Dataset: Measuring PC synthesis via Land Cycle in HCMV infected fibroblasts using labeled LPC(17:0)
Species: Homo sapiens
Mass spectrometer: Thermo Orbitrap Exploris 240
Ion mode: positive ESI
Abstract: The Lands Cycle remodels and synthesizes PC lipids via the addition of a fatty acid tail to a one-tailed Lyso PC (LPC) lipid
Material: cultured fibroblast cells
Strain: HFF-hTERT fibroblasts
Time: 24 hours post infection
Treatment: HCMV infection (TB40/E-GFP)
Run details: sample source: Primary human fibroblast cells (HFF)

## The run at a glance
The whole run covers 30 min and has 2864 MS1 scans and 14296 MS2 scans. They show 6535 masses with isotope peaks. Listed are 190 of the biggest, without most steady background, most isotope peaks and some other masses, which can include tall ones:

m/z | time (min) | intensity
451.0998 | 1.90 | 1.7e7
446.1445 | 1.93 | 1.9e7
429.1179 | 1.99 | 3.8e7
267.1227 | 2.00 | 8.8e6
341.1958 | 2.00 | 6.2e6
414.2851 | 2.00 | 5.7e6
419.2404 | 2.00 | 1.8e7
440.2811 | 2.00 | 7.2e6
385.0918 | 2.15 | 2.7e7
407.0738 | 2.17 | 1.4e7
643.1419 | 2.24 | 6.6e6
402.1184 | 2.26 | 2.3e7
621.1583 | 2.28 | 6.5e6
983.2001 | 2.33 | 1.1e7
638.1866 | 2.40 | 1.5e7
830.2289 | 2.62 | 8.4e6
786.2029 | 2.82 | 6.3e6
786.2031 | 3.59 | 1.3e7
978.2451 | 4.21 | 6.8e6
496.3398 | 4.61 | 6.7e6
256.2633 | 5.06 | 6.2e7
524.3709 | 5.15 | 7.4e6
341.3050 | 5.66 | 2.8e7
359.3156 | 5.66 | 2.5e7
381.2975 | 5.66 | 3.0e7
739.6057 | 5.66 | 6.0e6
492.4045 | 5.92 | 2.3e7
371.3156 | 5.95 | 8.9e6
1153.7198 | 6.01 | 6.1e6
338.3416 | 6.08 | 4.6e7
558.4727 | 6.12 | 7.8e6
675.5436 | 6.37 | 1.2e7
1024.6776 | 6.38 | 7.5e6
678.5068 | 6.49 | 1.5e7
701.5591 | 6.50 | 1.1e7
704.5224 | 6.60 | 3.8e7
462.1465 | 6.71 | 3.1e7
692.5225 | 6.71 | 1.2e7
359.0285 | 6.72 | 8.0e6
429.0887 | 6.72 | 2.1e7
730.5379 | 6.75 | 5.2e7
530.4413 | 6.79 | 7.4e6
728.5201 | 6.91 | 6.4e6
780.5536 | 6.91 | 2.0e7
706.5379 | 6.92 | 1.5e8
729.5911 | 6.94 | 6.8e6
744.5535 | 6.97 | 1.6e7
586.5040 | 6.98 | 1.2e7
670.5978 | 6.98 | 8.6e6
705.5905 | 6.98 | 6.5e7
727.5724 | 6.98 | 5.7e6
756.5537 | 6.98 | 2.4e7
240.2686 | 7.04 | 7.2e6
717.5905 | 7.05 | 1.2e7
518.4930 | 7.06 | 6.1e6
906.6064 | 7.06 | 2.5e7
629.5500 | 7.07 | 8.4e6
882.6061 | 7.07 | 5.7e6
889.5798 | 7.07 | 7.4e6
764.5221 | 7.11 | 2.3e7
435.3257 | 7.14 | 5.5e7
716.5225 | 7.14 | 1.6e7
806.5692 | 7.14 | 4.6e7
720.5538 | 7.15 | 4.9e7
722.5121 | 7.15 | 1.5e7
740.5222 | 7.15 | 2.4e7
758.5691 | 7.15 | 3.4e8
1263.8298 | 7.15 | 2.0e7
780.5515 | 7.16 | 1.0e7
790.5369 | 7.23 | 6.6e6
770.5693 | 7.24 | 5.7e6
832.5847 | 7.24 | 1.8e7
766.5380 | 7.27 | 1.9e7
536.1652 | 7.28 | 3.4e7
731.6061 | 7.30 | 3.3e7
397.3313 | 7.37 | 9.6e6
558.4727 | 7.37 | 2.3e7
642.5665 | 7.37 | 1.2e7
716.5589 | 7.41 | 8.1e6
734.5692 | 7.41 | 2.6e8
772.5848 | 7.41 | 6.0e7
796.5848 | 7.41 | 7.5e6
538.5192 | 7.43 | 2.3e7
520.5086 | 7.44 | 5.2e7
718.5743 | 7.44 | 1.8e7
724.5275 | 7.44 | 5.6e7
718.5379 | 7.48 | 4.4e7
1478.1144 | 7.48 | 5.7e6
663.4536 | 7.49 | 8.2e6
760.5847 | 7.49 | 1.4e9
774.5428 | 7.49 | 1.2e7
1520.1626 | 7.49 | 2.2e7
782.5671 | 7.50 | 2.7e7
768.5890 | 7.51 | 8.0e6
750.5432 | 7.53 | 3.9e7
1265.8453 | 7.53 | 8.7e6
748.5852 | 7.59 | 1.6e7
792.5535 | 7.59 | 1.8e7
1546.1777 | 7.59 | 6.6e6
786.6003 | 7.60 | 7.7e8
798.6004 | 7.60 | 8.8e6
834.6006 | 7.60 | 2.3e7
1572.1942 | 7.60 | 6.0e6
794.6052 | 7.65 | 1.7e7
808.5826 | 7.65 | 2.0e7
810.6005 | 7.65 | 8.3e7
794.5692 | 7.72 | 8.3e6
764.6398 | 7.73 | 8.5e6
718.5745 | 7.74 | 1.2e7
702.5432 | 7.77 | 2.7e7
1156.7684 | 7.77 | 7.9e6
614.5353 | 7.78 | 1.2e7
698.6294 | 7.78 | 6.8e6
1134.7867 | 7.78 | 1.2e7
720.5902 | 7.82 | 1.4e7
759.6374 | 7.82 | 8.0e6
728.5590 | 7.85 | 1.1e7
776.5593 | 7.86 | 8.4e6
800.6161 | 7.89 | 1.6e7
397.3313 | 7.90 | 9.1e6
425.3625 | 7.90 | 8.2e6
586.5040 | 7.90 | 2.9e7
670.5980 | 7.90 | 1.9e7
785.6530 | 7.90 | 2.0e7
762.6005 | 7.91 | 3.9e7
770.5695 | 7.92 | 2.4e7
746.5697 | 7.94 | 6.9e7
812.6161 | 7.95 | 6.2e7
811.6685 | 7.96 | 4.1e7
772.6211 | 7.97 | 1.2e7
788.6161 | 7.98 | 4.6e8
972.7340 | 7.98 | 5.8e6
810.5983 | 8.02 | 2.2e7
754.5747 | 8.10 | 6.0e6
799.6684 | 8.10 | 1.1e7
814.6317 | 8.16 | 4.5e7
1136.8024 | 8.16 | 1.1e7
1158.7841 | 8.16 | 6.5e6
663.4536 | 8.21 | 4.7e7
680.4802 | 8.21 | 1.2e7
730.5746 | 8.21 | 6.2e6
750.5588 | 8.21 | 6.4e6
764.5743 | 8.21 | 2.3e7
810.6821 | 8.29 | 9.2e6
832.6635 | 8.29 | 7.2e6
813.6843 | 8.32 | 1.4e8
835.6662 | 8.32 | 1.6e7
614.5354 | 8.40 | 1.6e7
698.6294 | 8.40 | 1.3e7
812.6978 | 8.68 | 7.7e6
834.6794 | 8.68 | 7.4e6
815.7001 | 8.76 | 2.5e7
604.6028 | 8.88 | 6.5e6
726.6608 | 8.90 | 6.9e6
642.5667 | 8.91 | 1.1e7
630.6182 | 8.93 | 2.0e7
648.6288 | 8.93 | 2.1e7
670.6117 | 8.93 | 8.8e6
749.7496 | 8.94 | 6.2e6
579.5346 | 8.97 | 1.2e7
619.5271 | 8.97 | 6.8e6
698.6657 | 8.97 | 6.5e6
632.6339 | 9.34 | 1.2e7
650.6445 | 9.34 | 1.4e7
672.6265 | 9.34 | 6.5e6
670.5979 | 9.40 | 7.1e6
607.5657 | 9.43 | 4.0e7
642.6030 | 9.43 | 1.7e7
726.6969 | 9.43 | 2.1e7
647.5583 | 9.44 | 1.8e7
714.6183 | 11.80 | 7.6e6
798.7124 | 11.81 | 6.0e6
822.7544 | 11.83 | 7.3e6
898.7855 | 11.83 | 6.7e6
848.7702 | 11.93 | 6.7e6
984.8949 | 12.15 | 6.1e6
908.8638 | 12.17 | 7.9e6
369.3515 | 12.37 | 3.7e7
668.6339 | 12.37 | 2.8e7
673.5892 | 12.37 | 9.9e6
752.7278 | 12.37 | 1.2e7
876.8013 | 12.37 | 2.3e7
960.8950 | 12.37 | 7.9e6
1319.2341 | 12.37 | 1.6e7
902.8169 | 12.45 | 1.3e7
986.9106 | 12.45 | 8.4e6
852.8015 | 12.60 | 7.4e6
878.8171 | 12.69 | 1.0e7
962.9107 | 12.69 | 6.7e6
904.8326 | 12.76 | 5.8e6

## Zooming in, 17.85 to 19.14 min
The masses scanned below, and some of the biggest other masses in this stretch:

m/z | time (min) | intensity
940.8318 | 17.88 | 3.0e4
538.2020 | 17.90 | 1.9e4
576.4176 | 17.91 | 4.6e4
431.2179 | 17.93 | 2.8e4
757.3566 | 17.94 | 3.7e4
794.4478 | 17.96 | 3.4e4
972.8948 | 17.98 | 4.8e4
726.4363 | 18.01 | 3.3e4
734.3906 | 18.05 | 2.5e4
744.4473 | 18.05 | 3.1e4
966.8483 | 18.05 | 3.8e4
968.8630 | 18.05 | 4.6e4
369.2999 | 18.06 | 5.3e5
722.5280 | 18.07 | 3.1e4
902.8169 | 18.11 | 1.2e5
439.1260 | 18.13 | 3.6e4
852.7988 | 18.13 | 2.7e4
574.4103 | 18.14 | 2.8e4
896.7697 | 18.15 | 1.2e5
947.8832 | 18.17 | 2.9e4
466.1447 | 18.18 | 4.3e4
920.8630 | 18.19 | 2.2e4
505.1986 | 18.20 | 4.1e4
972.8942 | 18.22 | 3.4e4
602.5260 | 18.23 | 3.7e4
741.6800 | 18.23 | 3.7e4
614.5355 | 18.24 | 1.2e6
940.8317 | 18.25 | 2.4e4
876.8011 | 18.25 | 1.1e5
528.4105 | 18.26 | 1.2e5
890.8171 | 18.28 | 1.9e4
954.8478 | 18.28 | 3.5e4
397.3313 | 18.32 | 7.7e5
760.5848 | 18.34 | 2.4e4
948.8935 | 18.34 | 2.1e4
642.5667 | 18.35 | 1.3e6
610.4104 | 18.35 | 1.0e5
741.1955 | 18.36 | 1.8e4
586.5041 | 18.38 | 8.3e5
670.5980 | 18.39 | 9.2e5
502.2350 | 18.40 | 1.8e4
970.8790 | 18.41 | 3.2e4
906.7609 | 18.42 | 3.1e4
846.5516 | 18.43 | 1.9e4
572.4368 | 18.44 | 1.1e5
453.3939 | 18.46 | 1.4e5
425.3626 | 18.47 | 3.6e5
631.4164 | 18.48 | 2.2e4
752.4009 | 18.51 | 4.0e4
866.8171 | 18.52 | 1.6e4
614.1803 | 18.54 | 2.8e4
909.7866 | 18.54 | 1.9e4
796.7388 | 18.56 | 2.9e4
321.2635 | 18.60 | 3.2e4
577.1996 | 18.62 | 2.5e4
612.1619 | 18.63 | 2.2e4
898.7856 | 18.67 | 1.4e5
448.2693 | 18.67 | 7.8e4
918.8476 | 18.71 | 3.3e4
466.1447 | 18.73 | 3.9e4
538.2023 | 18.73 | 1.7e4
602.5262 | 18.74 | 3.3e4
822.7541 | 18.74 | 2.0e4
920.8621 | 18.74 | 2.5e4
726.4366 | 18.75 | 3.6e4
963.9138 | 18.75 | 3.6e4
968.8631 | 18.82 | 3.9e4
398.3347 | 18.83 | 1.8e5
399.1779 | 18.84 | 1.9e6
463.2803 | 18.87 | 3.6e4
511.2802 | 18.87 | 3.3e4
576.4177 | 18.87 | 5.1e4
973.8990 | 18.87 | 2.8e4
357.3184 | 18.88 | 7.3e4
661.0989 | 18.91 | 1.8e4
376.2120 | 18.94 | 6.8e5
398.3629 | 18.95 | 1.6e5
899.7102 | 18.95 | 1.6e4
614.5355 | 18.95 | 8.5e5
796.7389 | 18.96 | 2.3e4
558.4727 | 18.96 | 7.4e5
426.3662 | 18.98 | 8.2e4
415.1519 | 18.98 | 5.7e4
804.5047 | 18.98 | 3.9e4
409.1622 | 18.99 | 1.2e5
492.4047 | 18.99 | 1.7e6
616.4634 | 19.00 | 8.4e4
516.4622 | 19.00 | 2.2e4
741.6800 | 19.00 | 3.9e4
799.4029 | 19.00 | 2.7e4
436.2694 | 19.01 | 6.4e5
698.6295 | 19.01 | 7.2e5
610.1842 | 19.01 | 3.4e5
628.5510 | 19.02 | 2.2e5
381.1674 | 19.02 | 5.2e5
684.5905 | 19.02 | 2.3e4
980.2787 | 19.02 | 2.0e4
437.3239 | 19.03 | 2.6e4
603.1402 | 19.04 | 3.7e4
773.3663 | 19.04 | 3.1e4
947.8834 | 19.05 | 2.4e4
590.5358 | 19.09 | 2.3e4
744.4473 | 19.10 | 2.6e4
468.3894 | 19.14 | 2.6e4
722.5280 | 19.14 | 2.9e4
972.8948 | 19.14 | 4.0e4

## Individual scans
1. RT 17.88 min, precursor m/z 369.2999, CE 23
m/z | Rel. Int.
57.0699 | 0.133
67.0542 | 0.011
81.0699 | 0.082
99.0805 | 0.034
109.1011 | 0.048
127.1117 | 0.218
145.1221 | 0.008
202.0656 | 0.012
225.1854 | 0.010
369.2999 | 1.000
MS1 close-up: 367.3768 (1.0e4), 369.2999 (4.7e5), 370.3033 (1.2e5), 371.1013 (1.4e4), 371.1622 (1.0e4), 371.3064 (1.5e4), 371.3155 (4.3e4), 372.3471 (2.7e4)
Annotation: The ion is C22H41O4+.
Assigned peaks:
369.2999 precursor
225.1854 C14H25O2+
127.1117 C8H15O+
109.1011 C8H13+
99.0805 C6H11O+
81.0699 C6H9+
67.0542 C5H7+
57.0699 C4H9+

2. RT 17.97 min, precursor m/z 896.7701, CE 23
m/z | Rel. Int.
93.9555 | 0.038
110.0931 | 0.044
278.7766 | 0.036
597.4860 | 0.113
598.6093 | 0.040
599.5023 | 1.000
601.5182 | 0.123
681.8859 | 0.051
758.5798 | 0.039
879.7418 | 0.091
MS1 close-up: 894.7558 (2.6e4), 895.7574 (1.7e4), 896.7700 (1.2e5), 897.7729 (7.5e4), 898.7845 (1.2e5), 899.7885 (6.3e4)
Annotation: triacylglycerol; TG 54:6; C57H98O6; [M+NH4]+.
Assigned peaks:
879.7418 C57H99O6+ loss of NH3
601.5182 C39H69O4+
599.5023 C39H67O4+
597.4860 C39H65O4+

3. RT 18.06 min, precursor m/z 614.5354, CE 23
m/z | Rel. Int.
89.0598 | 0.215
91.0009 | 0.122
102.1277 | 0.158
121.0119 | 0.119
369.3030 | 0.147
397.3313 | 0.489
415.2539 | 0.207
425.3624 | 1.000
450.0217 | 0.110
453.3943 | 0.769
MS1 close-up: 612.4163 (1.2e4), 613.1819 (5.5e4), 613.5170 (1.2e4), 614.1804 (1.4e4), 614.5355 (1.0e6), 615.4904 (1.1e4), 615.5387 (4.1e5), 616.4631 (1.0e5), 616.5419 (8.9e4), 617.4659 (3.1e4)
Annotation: C36H72NO6+; most likely C36H68O6 as [M+NH4]+. No structure assigned.
Assigned peaks:
453.3943 C28H53O4+
425.3624 C26H49O4+
397.3313 C24H45O4+

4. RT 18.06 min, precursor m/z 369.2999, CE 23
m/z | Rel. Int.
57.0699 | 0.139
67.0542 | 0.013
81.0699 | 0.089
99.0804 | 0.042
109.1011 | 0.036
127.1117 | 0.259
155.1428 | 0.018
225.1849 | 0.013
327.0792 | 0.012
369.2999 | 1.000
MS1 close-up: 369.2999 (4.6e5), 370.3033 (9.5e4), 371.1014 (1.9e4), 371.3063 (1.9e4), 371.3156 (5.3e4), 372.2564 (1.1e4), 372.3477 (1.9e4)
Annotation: The ion is C22H41O4+. Likely class: Fatty Acyls. May be an in-source fragment.
Assigned peaks:
369.2999 precursor
225.1849 C14H25O2+
155.1428 C10H19O+
127.1117 C8H15O+
109.1011 C8H13+
99.0804 C6H11O+
81.0699 C6H9+
67.0542 C5H7+
57.0699 C4H9+

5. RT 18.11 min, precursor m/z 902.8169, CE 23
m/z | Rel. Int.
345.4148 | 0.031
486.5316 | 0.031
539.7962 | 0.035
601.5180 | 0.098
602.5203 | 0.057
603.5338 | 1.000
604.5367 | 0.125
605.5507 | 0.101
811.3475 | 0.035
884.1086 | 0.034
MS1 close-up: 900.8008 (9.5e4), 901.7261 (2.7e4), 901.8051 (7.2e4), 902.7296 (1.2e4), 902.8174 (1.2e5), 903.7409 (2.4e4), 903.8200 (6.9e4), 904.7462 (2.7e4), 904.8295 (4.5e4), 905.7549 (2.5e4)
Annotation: Lipid: TG 54:3 (C57H104O6, [M+NH4]+).
Assigned peaks:
605.5507 C39H73O4+
603.5338 C39H71O4+
601.5180 C39H69O4+

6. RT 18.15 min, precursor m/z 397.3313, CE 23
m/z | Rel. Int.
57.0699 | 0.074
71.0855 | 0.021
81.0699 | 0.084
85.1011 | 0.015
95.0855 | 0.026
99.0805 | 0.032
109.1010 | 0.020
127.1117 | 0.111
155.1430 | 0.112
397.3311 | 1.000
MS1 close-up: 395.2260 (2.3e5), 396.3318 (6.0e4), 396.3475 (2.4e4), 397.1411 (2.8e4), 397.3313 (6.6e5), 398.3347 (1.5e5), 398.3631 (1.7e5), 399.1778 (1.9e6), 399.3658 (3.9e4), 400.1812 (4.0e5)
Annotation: The ion is C24H45O4+. Likely class: Fatty Acyls.
Assigned peaks:
397.3311 precursor
155.1430 C10H19O+
127.1117 C8H15O+
109.1010 C8H13+
99.0805 C6H11O+
95.0855 C7H11+
85.1011 C6H13+
81.0699 C6H9+
71.0855 C5H11+
57.0699 C4H9+

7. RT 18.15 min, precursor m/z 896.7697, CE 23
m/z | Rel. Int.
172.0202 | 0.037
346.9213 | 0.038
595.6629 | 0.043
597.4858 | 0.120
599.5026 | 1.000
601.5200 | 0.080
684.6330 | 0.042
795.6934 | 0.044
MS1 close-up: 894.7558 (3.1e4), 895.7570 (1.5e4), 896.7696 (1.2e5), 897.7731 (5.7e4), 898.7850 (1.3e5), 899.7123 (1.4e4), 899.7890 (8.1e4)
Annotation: Lipid: TG 54:6 (C57H98O6, [M+NH4]+). Sum composition; the individual chains are not resolved.
Assigned peaks:
601.5200 C39H69O4+
599.5026 C39H67O4+
597.4858 C39H65O4+

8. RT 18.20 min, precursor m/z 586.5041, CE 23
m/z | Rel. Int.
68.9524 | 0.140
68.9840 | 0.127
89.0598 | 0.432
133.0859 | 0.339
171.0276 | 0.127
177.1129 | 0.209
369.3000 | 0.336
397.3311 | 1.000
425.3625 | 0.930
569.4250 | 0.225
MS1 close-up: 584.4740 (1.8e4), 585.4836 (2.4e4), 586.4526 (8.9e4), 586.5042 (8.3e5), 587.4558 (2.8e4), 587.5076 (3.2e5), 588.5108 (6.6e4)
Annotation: Tentative composition C34H68NO6+.
Assigned peaks:
425.3625 C26H49O4+
397.3311 C24H45O4+
369.3000 C22H41O4+

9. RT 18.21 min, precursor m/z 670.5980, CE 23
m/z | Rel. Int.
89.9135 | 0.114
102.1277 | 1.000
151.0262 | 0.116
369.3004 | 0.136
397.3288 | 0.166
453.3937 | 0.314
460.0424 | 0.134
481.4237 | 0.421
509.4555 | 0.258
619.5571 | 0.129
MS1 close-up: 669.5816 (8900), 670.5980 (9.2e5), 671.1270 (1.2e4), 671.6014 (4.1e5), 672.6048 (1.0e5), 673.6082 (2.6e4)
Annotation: The ion is C40H80NO6+. Likely class: Glycerolipids.
Assigned peaks:
509.4555 C32H61O4+
481.4237 C30H57O4+
453.3937 C28H53O4+
369.3004 C22H41O4+

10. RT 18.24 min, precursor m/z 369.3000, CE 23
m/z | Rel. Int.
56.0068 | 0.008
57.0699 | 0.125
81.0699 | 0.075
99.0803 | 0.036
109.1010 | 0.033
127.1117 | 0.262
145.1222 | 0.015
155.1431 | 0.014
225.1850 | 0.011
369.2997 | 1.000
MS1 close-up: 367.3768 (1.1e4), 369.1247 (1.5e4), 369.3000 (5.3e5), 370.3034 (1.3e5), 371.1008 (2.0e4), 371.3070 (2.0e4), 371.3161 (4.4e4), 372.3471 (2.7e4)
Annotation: The ion is C22H41O4+. Likely class: Fatty Acyls. May be an in-source fragment.
Assigned peaks:
369.2997 precursor
225.1850 C14H25O2+
155.1431 C10H19O+
145.1222 C8H17O2+
127.1117 C8H15O+
109.1010 C8H13+
99.0803 C6H11O+
81.0699 C6H9+
57.0699 C4H9+

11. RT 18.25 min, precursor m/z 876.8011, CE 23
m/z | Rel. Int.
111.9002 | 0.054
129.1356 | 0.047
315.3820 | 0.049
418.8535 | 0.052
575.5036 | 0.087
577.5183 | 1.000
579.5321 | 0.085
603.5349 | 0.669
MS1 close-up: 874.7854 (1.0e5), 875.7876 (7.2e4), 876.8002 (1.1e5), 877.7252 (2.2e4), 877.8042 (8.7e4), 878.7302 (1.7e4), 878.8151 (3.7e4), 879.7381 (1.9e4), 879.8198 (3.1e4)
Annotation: [M+NH4]+ of TG 52:2, C55H102O6 (rule-based lipid annotation). Only the total of carbons and double bonds is known.
Assigned peaks:
603.5349 C39H71O4+
577.5183 C37H69O4+
575.5036 C37H67O4+

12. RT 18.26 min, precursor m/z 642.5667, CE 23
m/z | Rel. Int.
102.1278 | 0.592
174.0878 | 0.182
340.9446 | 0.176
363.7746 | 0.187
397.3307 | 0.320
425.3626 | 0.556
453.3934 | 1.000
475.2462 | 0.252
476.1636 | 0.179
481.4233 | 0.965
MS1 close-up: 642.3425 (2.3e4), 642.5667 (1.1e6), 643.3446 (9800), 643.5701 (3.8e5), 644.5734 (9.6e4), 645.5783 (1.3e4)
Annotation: The ion is C38H76NO6+. Likely class: Glycerolipids.
Assigned peaks:
453.3934 C28H53O4+
425.3626 C26H49O4+
397.3307 C24H45O4+

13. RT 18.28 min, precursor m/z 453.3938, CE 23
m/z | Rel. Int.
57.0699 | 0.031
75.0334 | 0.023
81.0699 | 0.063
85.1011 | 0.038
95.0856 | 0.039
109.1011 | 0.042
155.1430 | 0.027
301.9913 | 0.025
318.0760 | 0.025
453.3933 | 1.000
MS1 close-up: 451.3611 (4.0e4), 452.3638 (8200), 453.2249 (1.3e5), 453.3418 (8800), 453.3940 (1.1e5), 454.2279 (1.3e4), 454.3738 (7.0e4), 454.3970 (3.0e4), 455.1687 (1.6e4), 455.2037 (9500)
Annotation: C28H53O4+; most likely C28H54O5 as [M+H-H2O]+. No structure assigned.
Assigned peaks:
453.3933 precursor
155.1430 C10H19O+
109.1011 C8H13+
95.0856 C7H11+
85.1011 C6H13+
81.0699 C6H9+
57.0699 C4H9+

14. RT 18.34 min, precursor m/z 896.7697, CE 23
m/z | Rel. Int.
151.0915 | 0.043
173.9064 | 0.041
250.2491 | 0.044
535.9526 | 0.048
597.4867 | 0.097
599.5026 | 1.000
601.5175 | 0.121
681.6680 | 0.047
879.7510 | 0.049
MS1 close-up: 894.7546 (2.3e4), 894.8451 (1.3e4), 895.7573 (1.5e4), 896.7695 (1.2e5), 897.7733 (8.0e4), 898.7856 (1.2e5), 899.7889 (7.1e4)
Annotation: triacylglycerol; TG 54:6; C57H98O6; [M+NH4]+. Only the total of carbons and double bonds is known.
Assigned peaks:
601.5175 C39H69O4+
599.5026 C39H67O4+
597.4867 C39H65O4+

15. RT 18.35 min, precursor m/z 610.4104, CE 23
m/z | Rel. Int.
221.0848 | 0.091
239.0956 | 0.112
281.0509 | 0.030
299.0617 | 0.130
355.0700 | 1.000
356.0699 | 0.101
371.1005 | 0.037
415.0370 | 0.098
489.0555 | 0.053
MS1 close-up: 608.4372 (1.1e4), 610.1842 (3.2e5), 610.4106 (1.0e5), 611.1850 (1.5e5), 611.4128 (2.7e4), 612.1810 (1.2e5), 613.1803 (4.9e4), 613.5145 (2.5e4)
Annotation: Reads as siloxane background ion. The spectrum may be mixed.

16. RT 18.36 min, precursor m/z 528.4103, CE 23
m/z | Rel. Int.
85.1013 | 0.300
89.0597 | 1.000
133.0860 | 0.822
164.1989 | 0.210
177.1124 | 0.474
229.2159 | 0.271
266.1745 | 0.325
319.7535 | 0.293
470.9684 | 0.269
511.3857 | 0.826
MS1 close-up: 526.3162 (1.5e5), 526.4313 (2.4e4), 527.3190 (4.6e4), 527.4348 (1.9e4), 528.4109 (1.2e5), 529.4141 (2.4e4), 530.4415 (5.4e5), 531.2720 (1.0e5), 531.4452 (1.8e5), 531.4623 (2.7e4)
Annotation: The ion is C26H58NO9+.
Assigned peaks:
266.1745 C15H24NO3+
229.2159 C14H29O2+
177.1124 C8H17O4+
133.0860 C6H13O3+
89.0597 C4H9O2+
85.1013 C6H13+

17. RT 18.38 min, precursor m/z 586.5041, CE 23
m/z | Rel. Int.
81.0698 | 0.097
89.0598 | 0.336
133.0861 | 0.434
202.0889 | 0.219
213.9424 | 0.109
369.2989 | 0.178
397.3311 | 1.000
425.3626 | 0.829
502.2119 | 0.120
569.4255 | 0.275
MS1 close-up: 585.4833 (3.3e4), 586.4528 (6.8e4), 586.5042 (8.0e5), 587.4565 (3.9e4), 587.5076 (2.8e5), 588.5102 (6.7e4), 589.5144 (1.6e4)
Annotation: Tentative composition C34H68NO6+.
Assigned peaks:
425.3626 C26H49O4+
397.3311 C24H45O4+
369.2989 C22H41O4+
81.0698 C6H9+

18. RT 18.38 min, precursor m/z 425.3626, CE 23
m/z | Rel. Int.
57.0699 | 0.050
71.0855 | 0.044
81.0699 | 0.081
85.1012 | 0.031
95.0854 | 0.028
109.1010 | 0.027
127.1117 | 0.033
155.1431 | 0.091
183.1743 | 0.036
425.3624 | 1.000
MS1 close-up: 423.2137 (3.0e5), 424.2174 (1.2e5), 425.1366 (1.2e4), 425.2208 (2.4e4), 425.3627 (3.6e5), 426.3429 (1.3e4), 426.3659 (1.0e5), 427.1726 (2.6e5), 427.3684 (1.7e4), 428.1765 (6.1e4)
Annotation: The ion is C26H49O4+. May be an in-source fragment.
Assigned peaks:
425.3624 precursor
183.1743 C12H23O+
155.1431 C10H19O+
127.1117 C8H15O+
109.1010 C8H13+
95.0854 C7H11+
85.1012 C6H13+
81.0699 C6H9+
71.0855 C5H11+
57.0699 C4H9+

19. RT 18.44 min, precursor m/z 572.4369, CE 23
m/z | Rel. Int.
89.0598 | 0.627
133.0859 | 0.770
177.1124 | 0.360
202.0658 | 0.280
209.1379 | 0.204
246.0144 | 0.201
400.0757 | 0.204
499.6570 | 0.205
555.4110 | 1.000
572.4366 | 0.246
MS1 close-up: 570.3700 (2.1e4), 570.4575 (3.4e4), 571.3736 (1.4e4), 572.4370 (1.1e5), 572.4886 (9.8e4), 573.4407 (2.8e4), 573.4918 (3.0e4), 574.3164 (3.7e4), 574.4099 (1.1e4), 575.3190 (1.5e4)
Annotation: C28H62NO10+; most likely C28H58O10 as [M+NH4]+. No structure assigned.
Assigned peaks:
572.4366 precursor
555.4110 C28H59O10+ loss of NH3
209.1379 C9H21O5+
177.1124 C8H17O4+
133.0859 C6H13O3+
89.0598 C4H9O2+
Chance of each structure for C28H58O10 [M+NH4]+:
CCCCCCCCCCOCCOCCOCCOCCOCCOCCOCCOCCOCCO 0.55
CC(C)CCCCCCCOCCOCCOCCOCCOCCOCCOCCOCCOCCO 0.04
not listed 0.41

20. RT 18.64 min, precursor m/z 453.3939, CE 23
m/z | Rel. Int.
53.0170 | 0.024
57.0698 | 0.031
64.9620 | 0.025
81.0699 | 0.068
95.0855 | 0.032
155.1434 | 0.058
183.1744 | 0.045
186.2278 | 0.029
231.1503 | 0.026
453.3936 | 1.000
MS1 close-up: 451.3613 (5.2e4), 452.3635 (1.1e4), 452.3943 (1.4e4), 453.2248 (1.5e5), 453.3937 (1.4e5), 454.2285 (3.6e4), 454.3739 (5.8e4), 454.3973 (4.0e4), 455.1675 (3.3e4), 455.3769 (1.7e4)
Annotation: C28H53O4+; most likely C28H54O5 as [M+H-H2O]+. No structure assigned. The spectrum may be mixed.
Assigned peaks:
453.3936 precursor
183.1744 C12H23O+
155.1434 C10H19O+
95.0855 C7H11+
81.0699 C6H9+
57.0698 C4H9+
Chance of each structure for C28H52O4 [M+H]+:
CCOC1CCCCC1(CC(C)C)OC(=O)CCCC(CC(C)C)(OC)C1CCCCC1 0.14
not listed 0.86

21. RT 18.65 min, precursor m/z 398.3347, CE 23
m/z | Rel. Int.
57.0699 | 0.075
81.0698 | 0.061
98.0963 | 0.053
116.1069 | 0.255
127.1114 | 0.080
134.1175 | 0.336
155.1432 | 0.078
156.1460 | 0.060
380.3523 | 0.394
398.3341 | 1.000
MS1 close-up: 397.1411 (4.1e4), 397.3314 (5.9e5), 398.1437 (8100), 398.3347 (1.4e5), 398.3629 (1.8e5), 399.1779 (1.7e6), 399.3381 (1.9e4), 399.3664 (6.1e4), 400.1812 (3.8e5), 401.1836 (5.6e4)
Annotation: The ion is C24H45O4+. What was isolated is the M+1 isotope of that ion. The spectrum may be mixed.

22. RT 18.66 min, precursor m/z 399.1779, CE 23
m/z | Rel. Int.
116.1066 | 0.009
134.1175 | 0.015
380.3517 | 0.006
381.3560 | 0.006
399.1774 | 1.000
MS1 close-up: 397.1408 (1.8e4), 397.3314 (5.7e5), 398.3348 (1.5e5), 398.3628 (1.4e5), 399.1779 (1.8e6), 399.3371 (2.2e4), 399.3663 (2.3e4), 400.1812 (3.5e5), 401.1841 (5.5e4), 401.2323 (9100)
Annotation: Tentative composition C21H28NaO6+. Another ion of the same compound would help confirm this.

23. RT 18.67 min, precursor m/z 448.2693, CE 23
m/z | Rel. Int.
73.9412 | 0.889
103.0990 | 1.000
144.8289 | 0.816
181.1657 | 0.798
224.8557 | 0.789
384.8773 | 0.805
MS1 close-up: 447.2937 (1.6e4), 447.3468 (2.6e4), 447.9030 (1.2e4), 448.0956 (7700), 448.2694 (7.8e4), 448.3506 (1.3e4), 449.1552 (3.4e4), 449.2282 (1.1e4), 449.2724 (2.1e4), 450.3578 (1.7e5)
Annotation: Tentative composition C25H38NO6+. This scan alone may not settle the call.

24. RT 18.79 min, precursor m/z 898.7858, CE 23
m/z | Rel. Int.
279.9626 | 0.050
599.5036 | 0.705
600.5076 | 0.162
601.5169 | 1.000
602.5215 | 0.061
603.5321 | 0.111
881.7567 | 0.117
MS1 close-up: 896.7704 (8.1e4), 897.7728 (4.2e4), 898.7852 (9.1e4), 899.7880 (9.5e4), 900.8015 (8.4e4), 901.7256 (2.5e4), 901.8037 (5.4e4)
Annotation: The ion is C57H104NO6+.

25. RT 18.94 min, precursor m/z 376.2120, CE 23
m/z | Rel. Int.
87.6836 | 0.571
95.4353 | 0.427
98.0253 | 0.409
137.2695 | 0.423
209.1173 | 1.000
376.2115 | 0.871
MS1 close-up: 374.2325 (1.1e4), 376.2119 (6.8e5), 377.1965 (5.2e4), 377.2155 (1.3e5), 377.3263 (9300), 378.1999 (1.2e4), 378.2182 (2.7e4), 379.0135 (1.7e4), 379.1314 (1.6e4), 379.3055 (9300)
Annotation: Tentative composition C21H30NO5+. This scan alone may not settle the call.

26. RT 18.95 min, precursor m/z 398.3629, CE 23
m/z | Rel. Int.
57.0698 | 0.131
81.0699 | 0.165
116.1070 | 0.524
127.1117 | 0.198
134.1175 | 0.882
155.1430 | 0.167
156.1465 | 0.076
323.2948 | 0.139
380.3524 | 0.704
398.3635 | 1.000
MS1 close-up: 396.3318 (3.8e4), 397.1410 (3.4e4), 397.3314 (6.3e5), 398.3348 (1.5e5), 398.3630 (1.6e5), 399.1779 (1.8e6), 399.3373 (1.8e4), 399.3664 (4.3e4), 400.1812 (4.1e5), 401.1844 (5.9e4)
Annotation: A weak lead: FA 18:1 amide of diisopropanolamine, C24H47NO3, [M+H]+.
Assigned peaks:
398.3635 precursor
380.3524 C24H46NO2+ loss of H2O
323.2948 C21H39O2+ loss of C3H9NO
155.1430 C10H19O+
134.1175 C6H16NO2+
127.1117 C8H15O+
116.1070 C6H14NO+
81.0699 C6H9+
57.0698 C4H9+

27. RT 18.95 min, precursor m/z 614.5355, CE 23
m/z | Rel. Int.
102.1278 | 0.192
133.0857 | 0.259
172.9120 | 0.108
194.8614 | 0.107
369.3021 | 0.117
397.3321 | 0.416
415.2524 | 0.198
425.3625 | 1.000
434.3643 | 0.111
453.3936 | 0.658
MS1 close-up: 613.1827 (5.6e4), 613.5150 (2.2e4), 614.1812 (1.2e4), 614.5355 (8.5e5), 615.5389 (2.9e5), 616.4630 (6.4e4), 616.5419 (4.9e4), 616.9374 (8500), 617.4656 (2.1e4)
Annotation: Tentative composition C36H72NO6+.
Assigned peaks:
453.3936 C28H53O4+
425.3625 C26H49O4+
397.3321 C24H45O4+

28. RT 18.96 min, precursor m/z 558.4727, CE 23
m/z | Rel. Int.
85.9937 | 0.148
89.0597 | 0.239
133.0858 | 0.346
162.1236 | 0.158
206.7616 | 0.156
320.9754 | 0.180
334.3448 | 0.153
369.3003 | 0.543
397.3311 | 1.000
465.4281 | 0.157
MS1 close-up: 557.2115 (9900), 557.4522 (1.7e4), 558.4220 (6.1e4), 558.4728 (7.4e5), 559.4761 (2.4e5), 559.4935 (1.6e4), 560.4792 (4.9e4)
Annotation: Tentative composition C32H64NO6+.
Assigned peaks:
397.3311 C24H45O4+
369.3003 C22H41O4+

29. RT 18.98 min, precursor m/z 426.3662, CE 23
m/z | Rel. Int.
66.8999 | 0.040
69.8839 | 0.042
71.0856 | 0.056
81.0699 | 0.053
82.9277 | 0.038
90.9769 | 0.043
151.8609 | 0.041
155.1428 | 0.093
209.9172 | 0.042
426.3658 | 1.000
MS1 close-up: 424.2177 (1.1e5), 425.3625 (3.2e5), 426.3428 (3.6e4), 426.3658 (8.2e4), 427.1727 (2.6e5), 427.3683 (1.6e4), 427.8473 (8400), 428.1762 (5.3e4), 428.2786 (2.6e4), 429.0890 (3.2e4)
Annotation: The ion is C26H49O4+. What was isolated is the M+1 isotope of that ion.

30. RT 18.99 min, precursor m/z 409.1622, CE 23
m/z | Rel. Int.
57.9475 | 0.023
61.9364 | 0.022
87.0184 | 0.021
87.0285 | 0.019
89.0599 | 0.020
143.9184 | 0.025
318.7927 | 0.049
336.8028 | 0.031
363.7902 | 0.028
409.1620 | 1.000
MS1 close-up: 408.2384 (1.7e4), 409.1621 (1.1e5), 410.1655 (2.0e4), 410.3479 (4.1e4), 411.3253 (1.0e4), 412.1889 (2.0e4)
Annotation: Tentative composition C22H26NaO6+. Another ion of the same compound would help confirm this.

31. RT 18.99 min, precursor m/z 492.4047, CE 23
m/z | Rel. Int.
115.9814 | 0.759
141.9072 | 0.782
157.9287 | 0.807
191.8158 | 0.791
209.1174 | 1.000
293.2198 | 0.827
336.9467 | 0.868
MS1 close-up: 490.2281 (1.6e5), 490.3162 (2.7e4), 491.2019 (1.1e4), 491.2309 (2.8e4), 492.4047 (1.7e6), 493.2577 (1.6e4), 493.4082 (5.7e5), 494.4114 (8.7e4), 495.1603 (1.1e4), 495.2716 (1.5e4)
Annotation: Tentative composition C30H54NO4+. Much of the strong signal is not assigned to this ion.

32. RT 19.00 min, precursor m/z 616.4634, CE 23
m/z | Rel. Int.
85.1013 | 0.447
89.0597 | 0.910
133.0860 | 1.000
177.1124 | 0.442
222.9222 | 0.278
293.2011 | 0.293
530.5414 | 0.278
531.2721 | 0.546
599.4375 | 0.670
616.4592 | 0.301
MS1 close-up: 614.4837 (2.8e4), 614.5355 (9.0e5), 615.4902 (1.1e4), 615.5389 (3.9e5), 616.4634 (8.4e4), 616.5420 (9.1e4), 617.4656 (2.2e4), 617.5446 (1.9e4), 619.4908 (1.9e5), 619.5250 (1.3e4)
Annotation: Tentative composition C30H66NO11+. The spectrum may be mixed.
Assigned peaks:
616.4592 precursor
599.4375 C30H63O11+ loss of NH3
177.1124 C8H17O4+
133.0860 C6H13O3+
89.0597 C4H9O2+
85.1013 C6H13+
Chance of each structure for C30H62O11 [M+NH4]+:
CCCCCCCCCCOCCOCCOCCOCCOCCOCCOCCOCCOCCOCCO 0.16
not listed 0.84

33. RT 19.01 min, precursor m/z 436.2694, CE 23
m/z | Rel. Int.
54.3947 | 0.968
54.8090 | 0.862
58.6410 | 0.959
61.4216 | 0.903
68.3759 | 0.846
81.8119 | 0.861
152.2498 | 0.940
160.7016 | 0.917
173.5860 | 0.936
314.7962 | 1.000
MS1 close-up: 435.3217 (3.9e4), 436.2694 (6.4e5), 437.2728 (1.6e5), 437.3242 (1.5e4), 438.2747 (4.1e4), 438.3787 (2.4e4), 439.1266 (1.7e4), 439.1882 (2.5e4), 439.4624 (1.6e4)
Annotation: Tentative composition C24H38NO6+. This scan alone may not settle the call. Much of the strong signal is not assigned to this ion.

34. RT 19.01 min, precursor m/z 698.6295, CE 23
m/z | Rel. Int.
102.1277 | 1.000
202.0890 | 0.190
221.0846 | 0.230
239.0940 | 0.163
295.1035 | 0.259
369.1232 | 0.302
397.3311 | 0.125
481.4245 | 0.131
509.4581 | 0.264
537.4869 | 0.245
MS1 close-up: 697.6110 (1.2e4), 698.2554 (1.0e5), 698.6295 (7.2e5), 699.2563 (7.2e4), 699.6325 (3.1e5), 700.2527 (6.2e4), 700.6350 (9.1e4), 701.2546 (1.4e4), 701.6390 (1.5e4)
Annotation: Tentative composition C42H84NO6+. This scan alone may not settle the call.

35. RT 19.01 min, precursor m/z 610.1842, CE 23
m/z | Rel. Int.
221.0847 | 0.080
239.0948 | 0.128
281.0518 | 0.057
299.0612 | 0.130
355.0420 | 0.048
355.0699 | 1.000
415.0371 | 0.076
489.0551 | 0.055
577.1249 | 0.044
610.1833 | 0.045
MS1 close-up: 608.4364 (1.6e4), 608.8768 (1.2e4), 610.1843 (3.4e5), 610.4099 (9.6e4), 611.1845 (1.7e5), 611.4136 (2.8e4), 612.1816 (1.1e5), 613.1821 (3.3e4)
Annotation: Reads as siloxane background ion.

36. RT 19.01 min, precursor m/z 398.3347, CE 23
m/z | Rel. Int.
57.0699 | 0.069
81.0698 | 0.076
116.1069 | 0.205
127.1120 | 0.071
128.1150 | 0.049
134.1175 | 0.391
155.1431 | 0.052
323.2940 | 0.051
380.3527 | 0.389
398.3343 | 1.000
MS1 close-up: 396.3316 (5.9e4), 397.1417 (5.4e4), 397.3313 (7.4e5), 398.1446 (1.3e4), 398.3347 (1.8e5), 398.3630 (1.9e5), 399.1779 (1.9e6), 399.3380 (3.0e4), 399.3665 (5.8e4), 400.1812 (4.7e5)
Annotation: The ion is C24H45O4+. What was isolated is the M+1 isotope of that ion. The spectrum may be mixed.

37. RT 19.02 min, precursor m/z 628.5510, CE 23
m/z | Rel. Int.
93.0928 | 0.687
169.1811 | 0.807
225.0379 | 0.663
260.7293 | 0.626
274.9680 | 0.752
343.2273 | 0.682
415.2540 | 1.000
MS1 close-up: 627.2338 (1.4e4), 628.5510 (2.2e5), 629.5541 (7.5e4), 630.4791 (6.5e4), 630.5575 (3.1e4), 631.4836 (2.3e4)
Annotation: The ion is C37H74NO6+. This scan alone may not settle the call. Much of the strong signal is not assigned to this ion.

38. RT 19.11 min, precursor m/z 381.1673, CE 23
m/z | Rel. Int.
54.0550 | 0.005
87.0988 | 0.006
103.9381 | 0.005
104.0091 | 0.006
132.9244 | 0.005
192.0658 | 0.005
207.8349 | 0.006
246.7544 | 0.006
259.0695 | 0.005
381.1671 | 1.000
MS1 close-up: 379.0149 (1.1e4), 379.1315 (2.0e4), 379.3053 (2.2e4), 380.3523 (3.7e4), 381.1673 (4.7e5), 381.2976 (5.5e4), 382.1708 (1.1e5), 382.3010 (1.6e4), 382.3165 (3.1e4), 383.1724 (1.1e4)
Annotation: Tentative composition C21H26NaO5+. Another ion of the same compound would help confirm this.

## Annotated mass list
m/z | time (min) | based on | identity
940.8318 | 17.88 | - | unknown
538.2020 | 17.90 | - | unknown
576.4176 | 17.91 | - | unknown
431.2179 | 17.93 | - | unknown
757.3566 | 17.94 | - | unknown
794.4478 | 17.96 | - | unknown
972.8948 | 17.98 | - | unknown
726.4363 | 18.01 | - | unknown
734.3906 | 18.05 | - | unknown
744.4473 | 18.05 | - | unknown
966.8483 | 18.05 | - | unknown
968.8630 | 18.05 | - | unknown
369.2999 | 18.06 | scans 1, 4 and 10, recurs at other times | C22H41O4+ (perhaps background, or a peak's tail)
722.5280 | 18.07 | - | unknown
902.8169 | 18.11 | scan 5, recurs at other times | TG 54:3, C57H104O6 [M+NH4]+ (perhaps background, or a peak's tail)
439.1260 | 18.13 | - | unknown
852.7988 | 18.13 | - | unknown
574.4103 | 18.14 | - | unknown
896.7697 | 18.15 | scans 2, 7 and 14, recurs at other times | TG 54:6, C57H98O6 [M+NH4]+ (perhaps background, or a peak's tail)
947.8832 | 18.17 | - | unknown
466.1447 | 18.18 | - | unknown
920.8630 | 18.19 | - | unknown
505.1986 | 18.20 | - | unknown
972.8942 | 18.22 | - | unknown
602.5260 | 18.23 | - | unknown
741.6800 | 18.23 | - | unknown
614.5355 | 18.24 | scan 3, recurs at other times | probably C36H68O6 [M+NH4]+ (perhaps background, or a peak's tail)
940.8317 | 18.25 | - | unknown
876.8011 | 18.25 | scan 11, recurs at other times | TG 52:2, C55H102O6 [M+NH4]+ (perhaps background, or a peak's tail)
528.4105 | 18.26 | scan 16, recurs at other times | C26H58NO9+ (perhaps background, or a peak's tail)
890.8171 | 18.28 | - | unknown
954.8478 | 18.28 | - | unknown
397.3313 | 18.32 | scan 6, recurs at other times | C24H45O4+ (perhaps background, or a peak's tail)
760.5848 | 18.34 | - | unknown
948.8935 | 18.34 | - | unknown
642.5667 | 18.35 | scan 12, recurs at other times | C38H76NO6+ (perhaps background, or a peak's tail)
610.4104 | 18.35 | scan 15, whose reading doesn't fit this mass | unknown
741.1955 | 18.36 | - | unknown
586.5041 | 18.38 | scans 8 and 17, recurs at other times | tentatively C34H68NO6+ (perhaps background, or a peak's tail)
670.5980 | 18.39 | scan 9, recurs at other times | C40H80NO6+ (perhaps background, or a peak's tail)
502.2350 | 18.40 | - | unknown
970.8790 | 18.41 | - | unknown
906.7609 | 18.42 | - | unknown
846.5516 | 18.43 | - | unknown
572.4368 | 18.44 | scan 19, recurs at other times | probably C28H58O10 [M+NH4]+ (perhaps background, or a peak's tail)
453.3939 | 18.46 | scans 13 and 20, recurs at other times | probably C28H54O5 [M+H-H2O]+ (perhaps background, or a peak's tail)
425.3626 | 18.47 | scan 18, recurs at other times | C26H49O4+ (perhaps background, or a peak's tail)
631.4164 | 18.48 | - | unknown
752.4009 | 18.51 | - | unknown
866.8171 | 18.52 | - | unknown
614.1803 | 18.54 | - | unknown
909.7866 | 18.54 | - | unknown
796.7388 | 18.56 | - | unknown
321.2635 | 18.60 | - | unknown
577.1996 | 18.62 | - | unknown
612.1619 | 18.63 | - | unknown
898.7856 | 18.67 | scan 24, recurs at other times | probably C57H104NO6+ (perhaps background, or a peak's tail)
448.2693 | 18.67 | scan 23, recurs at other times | tentatively C25H38NO6+ (perhaps background, or a peak's tail)
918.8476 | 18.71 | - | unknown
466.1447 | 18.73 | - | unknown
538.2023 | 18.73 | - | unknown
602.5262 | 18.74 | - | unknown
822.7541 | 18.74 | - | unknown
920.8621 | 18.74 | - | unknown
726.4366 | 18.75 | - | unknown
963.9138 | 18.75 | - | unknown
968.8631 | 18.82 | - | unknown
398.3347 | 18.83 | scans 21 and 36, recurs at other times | perhaps an isotope peak of C24H45O4+ (perhaps background, or a peak's tail)
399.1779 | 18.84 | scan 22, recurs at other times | tentatively C21H28NaO6+ (perhaps background, or a peak's tail)
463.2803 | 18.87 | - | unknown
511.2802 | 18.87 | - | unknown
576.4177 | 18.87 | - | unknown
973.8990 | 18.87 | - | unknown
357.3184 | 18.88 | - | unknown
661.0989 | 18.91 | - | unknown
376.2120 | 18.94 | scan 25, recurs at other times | tentatively C21H30NO5+ (perhaps background, or a peak's tail)
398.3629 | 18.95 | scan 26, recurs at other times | tentatively FA 18:1 amide of diisopropanolamine, C24H47NO3 [M+H]+, usually a lab contaminant (perhaps background, or a peak's tail)
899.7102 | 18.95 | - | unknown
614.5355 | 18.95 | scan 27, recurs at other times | tentatively C36H72NO6+ (perhaps background, or a peak's tail)
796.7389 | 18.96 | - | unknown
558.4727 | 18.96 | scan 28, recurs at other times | tentatively C32H64NO6+ (perhaps background, or a peak's tail)
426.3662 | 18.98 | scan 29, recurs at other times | perhaps an isotope peak of C26H49O4+ (perhaps background, or a peak's tail)
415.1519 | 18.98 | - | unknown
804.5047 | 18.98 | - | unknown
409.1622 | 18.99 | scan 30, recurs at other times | tentatively C22H26NaO6+ (perhaps background, or a peak's tail)
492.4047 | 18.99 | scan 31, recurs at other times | tentatively C30H54NO4+ (the spectrum may be mixed) (perhaps background, or a peak's tail)
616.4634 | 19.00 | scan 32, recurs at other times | tentatively C30H66NO11+ (the spectrum may be mixed) (perhaps background, or a peak's tail)
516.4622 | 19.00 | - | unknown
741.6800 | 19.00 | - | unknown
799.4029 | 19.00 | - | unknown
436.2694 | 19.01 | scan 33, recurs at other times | tentatively C24H38NO6+ (the spectrum may be mixed) (perhaps background, or a peak's tail)
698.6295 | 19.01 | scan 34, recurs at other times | tentatively C42H84NO6+ (perhaps background, or a peak's tail)
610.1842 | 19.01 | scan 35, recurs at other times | probably a siloxane background ion (perhaps background, or a peak's tail)
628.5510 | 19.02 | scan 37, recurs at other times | probably C37H74NO6+ (the spectrum may be mixed) (perhaps background, or a peak's tail)
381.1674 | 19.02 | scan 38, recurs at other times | tentatively C21H26NaO5+ (perhaps background, or a peak's tail)
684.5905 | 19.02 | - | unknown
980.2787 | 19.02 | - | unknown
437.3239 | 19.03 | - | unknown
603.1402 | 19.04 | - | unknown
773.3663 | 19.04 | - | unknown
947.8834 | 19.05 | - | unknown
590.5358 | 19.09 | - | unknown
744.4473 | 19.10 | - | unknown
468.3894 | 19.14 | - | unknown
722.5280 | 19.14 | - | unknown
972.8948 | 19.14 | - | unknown